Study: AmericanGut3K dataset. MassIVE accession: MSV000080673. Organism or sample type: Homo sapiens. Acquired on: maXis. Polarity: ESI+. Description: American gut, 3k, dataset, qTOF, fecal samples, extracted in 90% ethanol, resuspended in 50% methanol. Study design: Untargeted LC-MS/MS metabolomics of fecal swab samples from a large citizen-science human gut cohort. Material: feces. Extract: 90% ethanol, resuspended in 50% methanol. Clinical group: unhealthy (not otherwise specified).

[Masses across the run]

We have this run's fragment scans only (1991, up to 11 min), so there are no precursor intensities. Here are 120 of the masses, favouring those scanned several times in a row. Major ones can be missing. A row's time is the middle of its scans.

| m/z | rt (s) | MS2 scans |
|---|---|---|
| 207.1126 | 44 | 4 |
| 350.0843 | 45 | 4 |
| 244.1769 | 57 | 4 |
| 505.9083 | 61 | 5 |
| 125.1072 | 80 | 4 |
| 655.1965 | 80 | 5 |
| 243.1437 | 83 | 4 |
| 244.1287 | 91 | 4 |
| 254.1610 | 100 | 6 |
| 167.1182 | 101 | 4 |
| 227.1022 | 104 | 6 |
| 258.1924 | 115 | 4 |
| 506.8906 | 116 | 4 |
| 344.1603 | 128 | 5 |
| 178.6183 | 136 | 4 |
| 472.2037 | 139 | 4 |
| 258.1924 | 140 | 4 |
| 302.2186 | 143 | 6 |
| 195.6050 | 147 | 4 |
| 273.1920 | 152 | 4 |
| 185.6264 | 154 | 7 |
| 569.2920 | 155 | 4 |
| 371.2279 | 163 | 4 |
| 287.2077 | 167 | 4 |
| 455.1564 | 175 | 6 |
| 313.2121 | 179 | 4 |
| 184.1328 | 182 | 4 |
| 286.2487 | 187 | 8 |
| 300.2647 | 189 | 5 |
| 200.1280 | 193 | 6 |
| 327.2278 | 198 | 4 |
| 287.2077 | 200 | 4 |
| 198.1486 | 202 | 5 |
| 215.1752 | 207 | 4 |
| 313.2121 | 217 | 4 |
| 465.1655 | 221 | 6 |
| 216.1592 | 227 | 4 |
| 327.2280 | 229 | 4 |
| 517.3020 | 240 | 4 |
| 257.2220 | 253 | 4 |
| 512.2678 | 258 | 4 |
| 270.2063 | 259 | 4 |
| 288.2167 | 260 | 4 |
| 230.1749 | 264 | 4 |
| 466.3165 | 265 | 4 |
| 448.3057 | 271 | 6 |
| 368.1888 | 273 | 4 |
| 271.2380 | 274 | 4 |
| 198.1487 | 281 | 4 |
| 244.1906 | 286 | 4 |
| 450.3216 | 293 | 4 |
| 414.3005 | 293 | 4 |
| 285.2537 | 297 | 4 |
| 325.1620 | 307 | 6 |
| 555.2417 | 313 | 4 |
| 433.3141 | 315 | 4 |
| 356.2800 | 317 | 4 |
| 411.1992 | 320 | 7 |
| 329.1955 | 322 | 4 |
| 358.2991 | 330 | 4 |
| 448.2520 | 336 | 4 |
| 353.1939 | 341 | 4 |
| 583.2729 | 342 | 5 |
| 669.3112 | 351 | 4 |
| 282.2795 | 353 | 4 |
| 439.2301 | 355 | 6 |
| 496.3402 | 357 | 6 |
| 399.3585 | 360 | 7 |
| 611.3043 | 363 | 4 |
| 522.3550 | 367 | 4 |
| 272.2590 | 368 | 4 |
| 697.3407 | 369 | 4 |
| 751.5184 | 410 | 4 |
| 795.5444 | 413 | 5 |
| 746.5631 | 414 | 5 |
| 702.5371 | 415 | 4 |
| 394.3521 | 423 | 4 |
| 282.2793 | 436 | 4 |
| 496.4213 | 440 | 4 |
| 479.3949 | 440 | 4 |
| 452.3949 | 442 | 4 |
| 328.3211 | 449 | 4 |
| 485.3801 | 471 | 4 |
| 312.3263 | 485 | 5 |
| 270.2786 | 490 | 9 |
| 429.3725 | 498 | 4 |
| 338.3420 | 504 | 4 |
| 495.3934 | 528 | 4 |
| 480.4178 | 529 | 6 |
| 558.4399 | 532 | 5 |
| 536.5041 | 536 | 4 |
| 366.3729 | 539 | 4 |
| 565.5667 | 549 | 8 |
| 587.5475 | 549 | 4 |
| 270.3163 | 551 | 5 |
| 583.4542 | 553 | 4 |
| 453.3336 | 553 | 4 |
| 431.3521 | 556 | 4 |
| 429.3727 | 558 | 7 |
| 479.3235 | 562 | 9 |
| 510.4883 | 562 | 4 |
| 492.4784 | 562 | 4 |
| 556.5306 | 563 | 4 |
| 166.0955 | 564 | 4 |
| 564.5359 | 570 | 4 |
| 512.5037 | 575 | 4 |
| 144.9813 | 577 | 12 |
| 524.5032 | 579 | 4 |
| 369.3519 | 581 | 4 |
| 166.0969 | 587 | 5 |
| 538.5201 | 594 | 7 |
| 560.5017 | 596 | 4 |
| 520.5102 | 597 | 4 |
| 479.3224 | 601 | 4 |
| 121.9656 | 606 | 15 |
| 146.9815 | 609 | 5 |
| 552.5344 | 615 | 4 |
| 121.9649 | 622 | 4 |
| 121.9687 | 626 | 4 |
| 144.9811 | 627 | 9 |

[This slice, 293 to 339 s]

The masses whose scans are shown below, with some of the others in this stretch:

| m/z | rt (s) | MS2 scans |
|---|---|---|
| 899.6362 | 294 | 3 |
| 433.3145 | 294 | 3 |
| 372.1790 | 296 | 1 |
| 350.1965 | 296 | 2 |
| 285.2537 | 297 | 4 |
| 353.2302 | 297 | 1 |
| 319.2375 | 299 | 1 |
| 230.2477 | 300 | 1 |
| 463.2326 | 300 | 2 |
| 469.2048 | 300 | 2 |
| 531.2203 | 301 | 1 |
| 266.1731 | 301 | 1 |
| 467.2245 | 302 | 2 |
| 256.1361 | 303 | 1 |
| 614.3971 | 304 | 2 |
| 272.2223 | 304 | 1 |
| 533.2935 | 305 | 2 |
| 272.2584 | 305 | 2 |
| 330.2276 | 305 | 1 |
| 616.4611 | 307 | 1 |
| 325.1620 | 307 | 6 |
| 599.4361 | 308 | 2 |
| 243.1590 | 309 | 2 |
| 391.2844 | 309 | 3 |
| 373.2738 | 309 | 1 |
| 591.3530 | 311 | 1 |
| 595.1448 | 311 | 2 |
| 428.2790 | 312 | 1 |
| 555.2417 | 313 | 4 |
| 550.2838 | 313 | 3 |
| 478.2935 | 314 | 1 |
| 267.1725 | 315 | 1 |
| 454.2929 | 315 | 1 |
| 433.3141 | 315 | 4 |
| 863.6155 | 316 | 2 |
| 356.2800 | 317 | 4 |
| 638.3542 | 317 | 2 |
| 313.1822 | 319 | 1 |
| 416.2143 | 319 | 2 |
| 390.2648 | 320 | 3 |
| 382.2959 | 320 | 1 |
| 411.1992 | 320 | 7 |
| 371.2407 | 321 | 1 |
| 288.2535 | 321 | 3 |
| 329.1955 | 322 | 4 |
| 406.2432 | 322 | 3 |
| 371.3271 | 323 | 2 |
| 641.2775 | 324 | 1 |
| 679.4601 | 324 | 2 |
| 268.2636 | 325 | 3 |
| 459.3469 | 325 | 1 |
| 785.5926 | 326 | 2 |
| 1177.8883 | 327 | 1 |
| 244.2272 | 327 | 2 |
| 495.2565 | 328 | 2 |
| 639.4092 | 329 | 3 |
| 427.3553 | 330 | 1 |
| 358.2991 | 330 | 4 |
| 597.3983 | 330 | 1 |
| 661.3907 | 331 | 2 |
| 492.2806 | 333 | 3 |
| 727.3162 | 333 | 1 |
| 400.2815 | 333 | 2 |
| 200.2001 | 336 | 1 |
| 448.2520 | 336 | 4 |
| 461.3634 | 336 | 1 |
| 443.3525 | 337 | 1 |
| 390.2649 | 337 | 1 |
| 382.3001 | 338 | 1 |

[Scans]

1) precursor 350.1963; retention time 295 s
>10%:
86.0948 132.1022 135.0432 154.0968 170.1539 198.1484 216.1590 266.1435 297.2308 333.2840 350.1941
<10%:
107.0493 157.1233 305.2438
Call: Best ion formula, uncertain: C19H28NO5+. Confidence 0.82.
Annotated peaks: 107.0493 C7H7O+ | 132.1022 C6H14NO2+ | 135.0432 C8H7O2+ | 170.1539 C10H20NO+ | 198.1484 C11H20NO2+ | 216.1590 C11H22NO3+ | 350.1941 precursor

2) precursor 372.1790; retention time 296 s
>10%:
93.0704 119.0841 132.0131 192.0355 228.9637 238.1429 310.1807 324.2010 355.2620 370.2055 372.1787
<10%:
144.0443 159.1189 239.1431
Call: Best ion formula, uncertain: C19H27NNaO5+. Another ion of the same compound would help confirm this.

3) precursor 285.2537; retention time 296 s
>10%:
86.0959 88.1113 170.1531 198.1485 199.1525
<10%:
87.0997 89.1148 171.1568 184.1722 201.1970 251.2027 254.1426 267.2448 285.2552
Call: Ion C16H33N2O2+, likely [M+H]+ of C16H32N2O2; structure open. Confidence 0.99. Class: Carboxylic acids and derivatives.
Annotated peaks: 86.0959 C5H12N+ | 88.1113 C5H14N+ | 170.1531 C10H20NO+ | 198.1485 C11H20NO2+ (C5H13N lost) | 285.2552 precursor

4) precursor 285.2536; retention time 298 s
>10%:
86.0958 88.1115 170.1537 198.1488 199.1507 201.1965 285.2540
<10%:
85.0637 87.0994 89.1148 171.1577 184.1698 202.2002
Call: Ion C16H33N2O2+, likely [M+H]+ of C16H32N2O2; structure open. Confidence 0.99. Class: Carboxylic acids and derivatives.
Annotated peaks: 86.0958 C5H12N+ | 88.1115 C5H14N+ | 170.1537 C10H20NO+ | 198.1488 C11H20NO2+ (C5H13N lost) | 201.1965 C11H25N2O+ (C5H8O lost) | 285.2540 precursor

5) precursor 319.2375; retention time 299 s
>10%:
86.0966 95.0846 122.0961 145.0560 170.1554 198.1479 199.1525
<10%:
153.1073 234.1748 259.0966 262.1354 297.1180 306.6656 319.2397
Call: Ion C19H31N2O2+, likely [M+H]+ of C19H30N2O2; structure open. Confidence 0.91.
Annotated peaks: 86.0966 C5H12N+ | 95.0846 C7H11+ | 122.0961 C8H12N+ | 198.1479 C11H20NO2+ | 319.2397 precursor

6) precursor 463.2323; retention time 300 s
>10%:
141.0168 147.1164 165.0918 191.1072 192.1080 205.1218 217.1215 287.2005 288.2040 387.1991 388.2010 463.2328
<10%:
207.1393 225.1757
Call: The ion is C25H35O8+. This scan alone may not settle the call. Confidence 0.96.
Annotated peaks: 141.0168 C6H5O4+ | 147.1164 C11H15+ | 205.1218 C13H17O2+ | 217.1215 C14H17O2+ | 287.2005 C19H27O2+ | 387.1991 C19H31O8+ (C6H4 lost) | 463.2328 precursor

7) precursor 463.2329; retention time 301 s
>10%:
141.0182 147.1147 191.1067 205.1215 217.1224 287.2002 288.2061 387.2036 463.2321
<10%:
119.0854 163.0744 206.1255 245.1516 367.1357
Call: The ion is C25H35O8+. Confidence 0.97.
Annotated peaks: 119.0854 C9H11+ | 141.0182 C6H5O4+ | 163.0744 C10H11O2+ | 191.1067 C12H15O2+ | 205.1215 C13H17O2+ | 217.1224 C14H17O2+ | 245.1516 C16H21O2+ | 287.2002 C19H27O2+ | 367.1357 C18H23O8+ (C7H12 lost) | 463.2321 precursor

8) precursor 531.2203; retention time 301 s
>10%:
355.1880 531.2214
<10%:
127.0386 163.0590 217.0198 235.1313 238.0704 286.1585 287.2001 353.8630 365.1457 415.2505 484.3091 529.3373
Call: Best ion formula, uncertain: C26H36NaO10+. This scan alone may not settle the call.

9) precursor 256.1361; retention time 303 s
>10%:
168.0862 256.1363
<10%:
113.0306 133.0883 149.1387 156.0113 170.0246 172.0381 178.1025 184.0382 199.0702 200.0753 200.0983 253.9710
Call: Fragments with one fitting formula: 149.1387 C5H17N4O+.

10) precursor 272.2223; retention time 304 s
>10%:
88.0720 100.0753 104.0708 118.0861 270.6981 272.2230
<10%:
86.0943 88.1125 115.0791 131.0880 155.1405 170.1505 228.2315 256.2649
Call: [M+H]+ of C15H29NO3; a weak lead is C10:0 N-Acyl 5-aminovaleric acid, CCCCCCCCCC(=O)NCCCCC(=O)O or something close to it. Confidence 0.58.
Chance of each structure for C15H29NO3 [M+H]+: C10:0 N-Acyl 5-aminovaleric acid, CCCCCCCCCC(=O)NCCCCC(=O)O, p=0.19 | 4-(decanoylamino)-2-methylbutanoic acid, CCCCCCCCCC(=O)NCCC(C)C(=O)O, p=0.03 | not listed, p=0.78
Annotated peaks: 88.1125 C5H14N+ | 100.0753 C5H10NO+ | 104.0708 C4H10NO2+ | 118.0861 C5H12NO2+ | 228.2315 C14H30NO+ (CO2 lost) | 272.2230 precursor

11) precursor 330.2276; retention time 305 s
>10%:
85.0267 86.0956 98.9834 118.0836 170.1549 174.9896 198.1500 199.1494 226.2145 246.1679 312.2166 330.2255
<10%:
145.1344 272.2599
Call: Ion C17H32NO5+, likely [M+H]+ of C17H31NO5; structure open.

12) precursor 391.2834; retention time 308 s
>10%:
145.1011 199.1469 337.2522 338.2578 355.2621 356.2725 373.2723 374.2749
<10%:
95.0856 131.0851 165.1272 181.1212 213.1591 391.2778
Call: Formula C24H38O4, ion [M+H]+. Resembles 3a,7k-chenodeoxy-cholic-acid (CC(CCC(=O)O)C1CCC2C3C(=O)CC4CC(O)CCC4(C)C3CCC12C) but not peak for peak; possibly an isomer. Class: Steroids and steroid derivatives.
Annotated peaks: 95.0856 C7H11+ | 165.1272 C11H17O+ | 199.1469 C15H19+ | 337.2522 C24H33O+ (3 H2O lost) | 355.2621 C24H35O2+ (2 H2O lost) | 373.2723 C24H37O3+ (H2O lost)

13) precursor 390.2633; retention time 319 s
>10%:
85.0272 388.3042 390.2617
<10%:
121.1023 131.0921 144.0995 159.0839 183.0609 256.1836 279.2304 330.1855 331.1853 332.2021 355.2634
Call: Best ion formula, uncertain: C23H36NO4+.

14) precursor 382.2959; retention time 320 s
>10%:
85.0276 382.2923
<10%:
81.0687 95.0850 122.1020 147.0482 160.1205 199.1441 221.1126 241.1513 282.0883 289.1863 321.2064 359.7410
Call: Best ion formula, uncertain: C22H40NO4+.

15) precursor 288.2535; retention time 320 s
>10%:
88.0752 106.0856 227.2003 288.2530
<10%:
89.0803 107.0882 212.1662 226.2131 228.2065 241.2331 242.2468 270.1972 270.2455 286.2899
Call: Lauryl diethanolamide, CCCCCCCCCCCC(=O)N(CCO)CCO or a close isomer (C16H33NO3, [M+H]+). Confidence 0.97. Class: Fatty Acyls.
Chance of each structure for C16H33NO3 [M+H]+: Lauryl diethanolamide, CCCCCCCCCCCC(=O)N(CCO)CCO, p=0.16 | not listed, p=0.84
Annotated peaks: 88.0752 C4H10NO+ | 106.0856 C4H12NO2+ | 227.2003 C14H27O2+ (C2H7NO lost) | 288.2530 precursor

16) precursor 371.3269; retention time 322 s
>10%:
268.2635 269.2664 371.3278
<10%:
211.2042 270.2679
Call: The ion is C21H43N2O3+. Confidence 0.99.
Annotated peaks: 268.2635 C17H34NO+ | 371.3278 precursor

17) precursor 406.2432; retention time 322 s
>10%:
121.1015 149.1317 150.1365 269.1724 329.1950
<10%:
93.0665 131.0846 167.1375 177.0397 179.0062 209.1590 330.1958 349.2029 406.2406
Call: Ion C19H36NO8+, likely [M+NH4]+ of C19H32O8; structure open. Confidence 0.94. Class: Carboxylic acids and derivatives.
Annotated peaks: 121.1015 C9H13+ | 131.0846 C10H11+ | 149.1317 C11H17+ | 177.0397 C6H9O6+ | 269.1724 C15H25O4+ | 329.1950 C17H29O6+ (C2H7NO2 lost) | 406.2406 precursor

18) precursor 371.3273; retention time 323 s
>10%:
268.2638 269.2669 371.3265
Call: The ion is C21H43N2O3+. Confidence 0.99.
Annotated peaks: 268.2638 C17H34NO+ | 371.3265 precursor

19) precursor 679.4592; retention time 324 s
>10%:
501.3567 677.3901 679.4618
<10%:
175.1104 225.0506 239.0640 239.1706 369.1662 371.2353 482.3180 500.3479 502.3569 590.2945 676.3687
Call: Best ion formula, uncertain: C33H68NaO12+. Another ion of the same compound would help confirm this.

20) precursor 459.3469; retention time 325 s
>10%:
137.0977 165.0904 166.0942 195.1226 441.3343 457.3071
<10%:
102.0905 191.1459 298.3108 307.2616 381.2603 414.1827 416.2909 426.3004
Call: The ion is C29H47O4+. Confidence 0.93. Class: Prenol lipids.
Annotated peaks: 165.0904 C10H13O2+ | 307.2616 C20H35O2+ | 441.3343 C29H45O3+ (H2O lost)

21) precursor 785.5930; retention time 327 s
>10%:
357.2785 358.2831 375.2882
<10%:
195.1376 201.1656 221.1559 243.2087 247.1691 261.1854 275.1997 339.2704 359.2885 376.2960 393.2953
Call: The ion is C48H81O8+. Confidence 1.00. Class: Steroids and steroid derivatives.
Annotated peaks: 195.1376 C12H19O2+ | 357.2785 C24H37O2+ | 375.2882 C24H39O3+

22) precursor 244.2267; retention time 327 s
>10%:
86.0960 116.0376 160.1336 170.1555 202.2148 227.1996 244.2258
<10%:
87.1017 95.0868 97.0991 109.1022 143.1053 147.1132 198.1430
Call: The ion is C14H30NO2+. Confidence 0.95.
Chance of each structure for C14H29NO2 [M+H]+: N-lauroylethanolamine, CCCCCCCCCCCC(=O)NCCO, p=0.13 | not listed, p=0.87
Annotated peaks: 86.0960 C5H12N+ | 143.1053 C8H15O2+ | 160.1336 C8H18NO2+ (C6H12 lost) | 202.2148 C12H28NO+ (C2H2O lost) | 227.1996 C14H27O2+ (NH3 lost) | 244.2258 precursor

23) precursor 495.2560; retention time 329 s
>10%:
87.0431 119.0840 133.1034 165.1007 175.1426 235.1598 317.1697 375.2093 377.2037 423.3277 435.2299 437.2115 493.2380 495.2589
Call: Fragments with one fitting formula: 87.0431 C4H7O2+.

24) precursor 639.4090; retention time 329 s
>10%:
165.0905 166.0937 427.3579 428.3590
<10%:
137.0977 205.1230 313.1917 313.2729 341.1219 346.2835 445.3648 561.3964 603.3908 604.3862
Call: Ion C35H59O10+, likely [M+H]+ of C35H58O10; structure open. Confidence 0.74. Class: Prenol lipids.
Annotated peaks: 165.0905 C10H13O2+ | 341.1219 C16H21O8+ | 427.3579 C29H47O2+

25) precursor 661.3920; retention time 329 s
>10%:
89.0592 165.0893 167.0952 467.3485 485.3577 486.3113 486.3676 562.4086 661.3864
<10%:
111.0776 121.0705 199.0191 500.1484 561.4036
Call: Comes out with scan 24, and the two masses fit one molecule, C35H58O10, as [M+H]+ there and [M+Na]+ here. The ion is then C35H58NaO10+.
Annotated peaks: 111.0776 C5H12NaO+ | 485.3577 C29H50NaO4+ | 661.3864 precursor

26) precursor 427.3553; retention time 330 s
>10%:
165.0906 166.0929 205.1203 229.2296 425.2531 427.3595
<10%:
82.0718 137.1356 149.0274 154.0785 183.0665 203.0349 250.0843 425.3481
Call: No confident match or formula.

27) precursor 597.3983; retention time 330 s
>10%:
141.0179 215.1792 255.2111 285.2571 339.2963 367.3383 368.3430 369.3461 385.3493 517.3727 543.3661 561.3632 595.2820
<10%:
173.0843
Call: Best ion formula, uncertain: C33H57O9+.

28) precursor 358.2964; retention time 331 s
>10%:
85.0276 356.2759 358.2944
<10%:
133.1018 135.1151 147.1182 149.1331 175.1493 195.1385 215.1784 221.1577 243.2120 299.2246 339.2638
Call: Best ion formula, uncertain: C20H40NO4+. This scan alone may not settle the call.

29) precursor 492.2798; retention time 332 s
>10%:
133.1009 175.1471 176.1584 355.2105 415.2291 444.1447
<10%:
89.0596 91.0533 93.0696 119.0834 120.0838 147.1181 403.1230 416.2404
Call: Ion C23H42NO10+, likely [M+NH4]+ of C23H38O10; structure open. This scan alone may not settle the call. Confidence 0.87.
Annotated peaks: 89.0596 C4H9O2+ | 91.0533 C7H7+ | 93.0696 C7H9+ | 133.1009 C10H13+ | 175.1471 C13H19+ | 355.2105 C19H31O6+ | 415.2291 C21H35O8+ (C2H7NO2 lost)

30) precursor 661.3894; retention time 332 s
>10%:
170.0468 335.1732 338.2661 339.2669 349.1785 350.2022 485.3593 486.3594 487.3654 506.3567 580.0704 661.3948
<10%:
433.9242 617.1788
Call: Elutes with scan 24, and the two masses fit one molecule, C35H58O10, as [M+H]+ there and [M+Na]+ here. Without that clue: Unassigned.

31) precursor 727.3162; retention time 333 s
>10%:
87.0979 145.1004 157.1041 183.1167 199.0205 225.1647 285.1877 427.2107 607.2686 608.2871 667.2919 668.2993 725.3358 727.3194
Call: Neutral losses: C2H4O2 to 667.2919. Fragments with one fitting formula: 145.1004 C11H13+.

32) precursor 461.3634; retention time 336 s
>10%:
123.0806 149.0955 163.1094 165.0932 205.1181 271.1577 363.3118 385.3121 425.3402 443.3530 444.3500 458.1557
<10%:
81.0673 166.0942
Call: Best ion formula, uncertain: C29H49O4+. Some main peaks are unassigned, so the spectrum may be mixed.

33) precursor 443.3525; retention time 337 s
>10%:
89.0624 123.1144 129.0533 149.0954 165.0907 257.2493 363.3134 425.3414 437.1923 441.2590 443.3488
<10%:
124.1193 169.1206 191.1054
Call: The ion is C29H47O3+. Confidence 0.98. Class: Prenol lipids.
Chance of each structure for C29H46O3 [M+H]+: CC(C)=CCCC(C)=CCCC(C)=CCCC(C)(O)CCc1c(C)c(O)c(C)c(C)c1O, p=0.15 | CC(C)=CCCC(C)=CCCC(C)=CCCC(C)(O)CCc1c(C)c(C)c(O)c(O)c1C, p=0.07 | CCC(C)=CCCC(C)=CCCC(C)=CCC(C)(O)CCc1c(C)c(O)c(C)c(C)c1O, p=0.03 | not listed, p=0.75
Annotated peaks: 129.0533 C6H9O3+ | 149.0954 C10H13O+ | 165.0907 C10H13O2+ | 191.1054 C12H15O2+ | 425.3414 C29H45O2+ (H2O lost) | 443.3488 precursor

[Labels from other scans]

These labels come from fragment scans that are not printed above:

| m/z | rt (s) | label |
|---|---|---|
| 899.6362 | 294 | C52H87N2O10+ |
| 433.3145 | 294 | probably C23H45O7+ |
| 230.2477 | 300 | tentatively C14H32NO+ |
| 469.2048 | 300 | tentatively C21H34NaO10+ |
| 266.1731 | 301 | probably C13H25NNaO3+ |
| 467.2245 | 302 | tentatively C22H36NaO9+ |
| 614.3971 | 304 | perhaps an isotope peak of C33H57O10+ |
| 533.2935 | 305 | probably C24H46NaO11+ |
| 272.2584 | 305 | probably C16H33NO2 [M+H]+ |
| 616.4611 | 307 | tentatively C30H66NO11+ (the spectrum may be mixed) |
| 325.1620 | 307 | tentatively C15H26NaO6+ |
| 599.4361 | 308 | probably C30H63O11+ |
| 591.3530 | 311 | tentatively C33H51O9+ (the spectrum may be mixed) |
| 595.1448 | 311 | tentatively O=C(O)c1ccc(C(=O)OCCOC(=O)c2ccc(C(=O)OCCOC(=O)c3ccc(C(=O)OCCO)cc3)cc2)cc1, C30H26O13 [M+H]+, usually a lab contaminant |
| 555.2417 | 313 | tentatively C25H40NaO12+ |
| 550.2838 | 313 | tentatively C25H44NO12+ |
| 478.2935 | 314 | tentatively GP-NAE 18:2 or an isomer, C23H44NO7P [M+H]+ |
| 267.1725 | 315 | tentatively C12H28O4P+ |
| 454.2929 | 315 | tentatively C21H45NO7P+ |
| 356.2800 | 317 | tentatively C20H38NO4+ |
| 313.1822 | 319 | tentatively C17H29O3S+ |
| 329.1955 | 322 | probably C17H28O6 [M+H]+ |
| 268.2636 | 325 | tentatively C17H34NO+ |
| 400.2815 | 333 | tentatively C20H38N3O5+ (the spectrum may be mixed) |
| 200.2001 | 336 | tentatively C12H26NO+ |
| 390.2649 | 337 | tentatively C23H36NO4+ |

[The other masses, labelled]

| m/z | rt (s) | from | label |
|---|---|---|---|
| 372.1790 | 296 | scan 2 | tentatively C19H27NNaO5+ |
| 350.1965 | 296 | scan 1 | tentatively C19H28NO5+ |
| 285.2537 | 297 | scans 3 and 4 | probably C16H32N2O2 [M+H]+ |
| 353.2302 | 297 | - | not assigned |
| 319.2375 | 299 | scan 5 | probably C19H30N2O2 [M+H]+ |
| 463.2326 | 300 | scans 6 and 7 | probably C25H35O8+ |
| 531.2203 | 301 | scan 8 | tentatively C26H36NaO10+ |
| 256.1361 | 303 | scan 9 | not assigned |
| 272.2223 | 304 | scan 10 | tentatively C10:0 N-Acyl 5-aminovaleric acid or an isomer, C15H29NO3 [M+H]+ |
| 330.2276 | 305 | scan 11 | probably C17H31NO5 [M+H]+ |
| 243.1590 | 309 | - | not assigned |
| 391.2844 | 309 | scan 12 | tentatively 3a,7k-chenodeoxy-cholic-acid or an isomer, C24H38O4 [M+H]+ |
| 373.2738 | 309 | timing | probably [M+H-H2O]+ of the molecule that gives 391.2844 (tentatively 3a,7k-chenodeoxy-cholic-acid or an isomer) |
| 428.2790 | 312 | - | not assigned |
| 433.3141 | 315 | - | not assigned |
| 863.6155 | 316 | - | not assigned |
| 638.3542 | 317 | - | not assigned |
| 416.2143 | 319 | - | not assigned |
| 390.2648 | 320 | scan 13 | tentatively C23H36NO4+ |
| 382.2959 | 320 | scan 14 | tentatively C22H40NO4+ |
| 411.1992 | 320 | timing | probably [M+Na]+ of the molecule that gives 406.2432 (C19H32O8) |
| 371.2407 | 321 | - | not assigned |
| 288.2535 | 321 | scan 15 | Lauryl diethanolamide or an isomer, C16H33NO3 [M+H]+, usually a lab contaminant |
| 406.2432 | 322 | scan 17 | probably C19H32O8 [M+NH4]+ |
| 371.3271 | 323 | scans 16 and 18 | C21H43N2O3+ |
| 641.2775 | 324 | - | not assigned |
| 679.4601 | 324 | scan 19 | tentatively C33H68NaO12+ |
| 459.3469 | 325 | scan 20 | C29H47O4+ |
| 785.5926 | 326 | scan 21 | C48H81O8+ |
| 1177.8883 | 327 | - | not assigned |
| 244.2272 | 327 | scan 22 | C14H30NO2+ |
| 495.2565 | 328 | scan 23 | not assigned |
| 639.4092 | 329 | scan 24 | probably C35H58O10 [M+H]+ |
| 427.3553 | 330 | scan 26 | not assigned |
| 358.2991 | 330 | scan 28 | tentatively C20H40NO4+ |
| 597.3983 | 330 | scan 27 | tentatively C33H57O9+ |
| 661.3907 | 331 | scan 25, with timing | probably [M+Na]+ of the molecule that gives 639.4092 (C35H58O10) |
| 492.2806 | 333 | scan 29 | probably C23H38O10 [M+NH4]+ |
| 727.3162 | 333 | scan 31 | not assigned |
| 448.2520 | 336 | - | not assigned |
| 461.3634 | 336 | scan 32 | tentatively C29H49O4+ (the spectrum may be mixed) |
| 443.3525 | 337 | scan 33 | C29H47O3+ |
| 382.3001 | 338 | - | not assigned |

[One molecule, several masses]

- At 309 s, 2 masses probably come from one molecule, tentatively 3a,7k-chenodeoxy-cholic-acid or an isomer (C24H38O4): 391.2844 [M+H]+ and 373.2738 [M+H-H2O]+.
- At 322 s, 2 masses probably come from one molecule, C19H32O8: 406.2432 [M+NH4]+ and 411.1992 [M+Na]+.
- At 329 s, 2 masses probably come from one molecule, C35H58O10: 639.4092 [M+H]+ and 661.3907 [M+Na]+.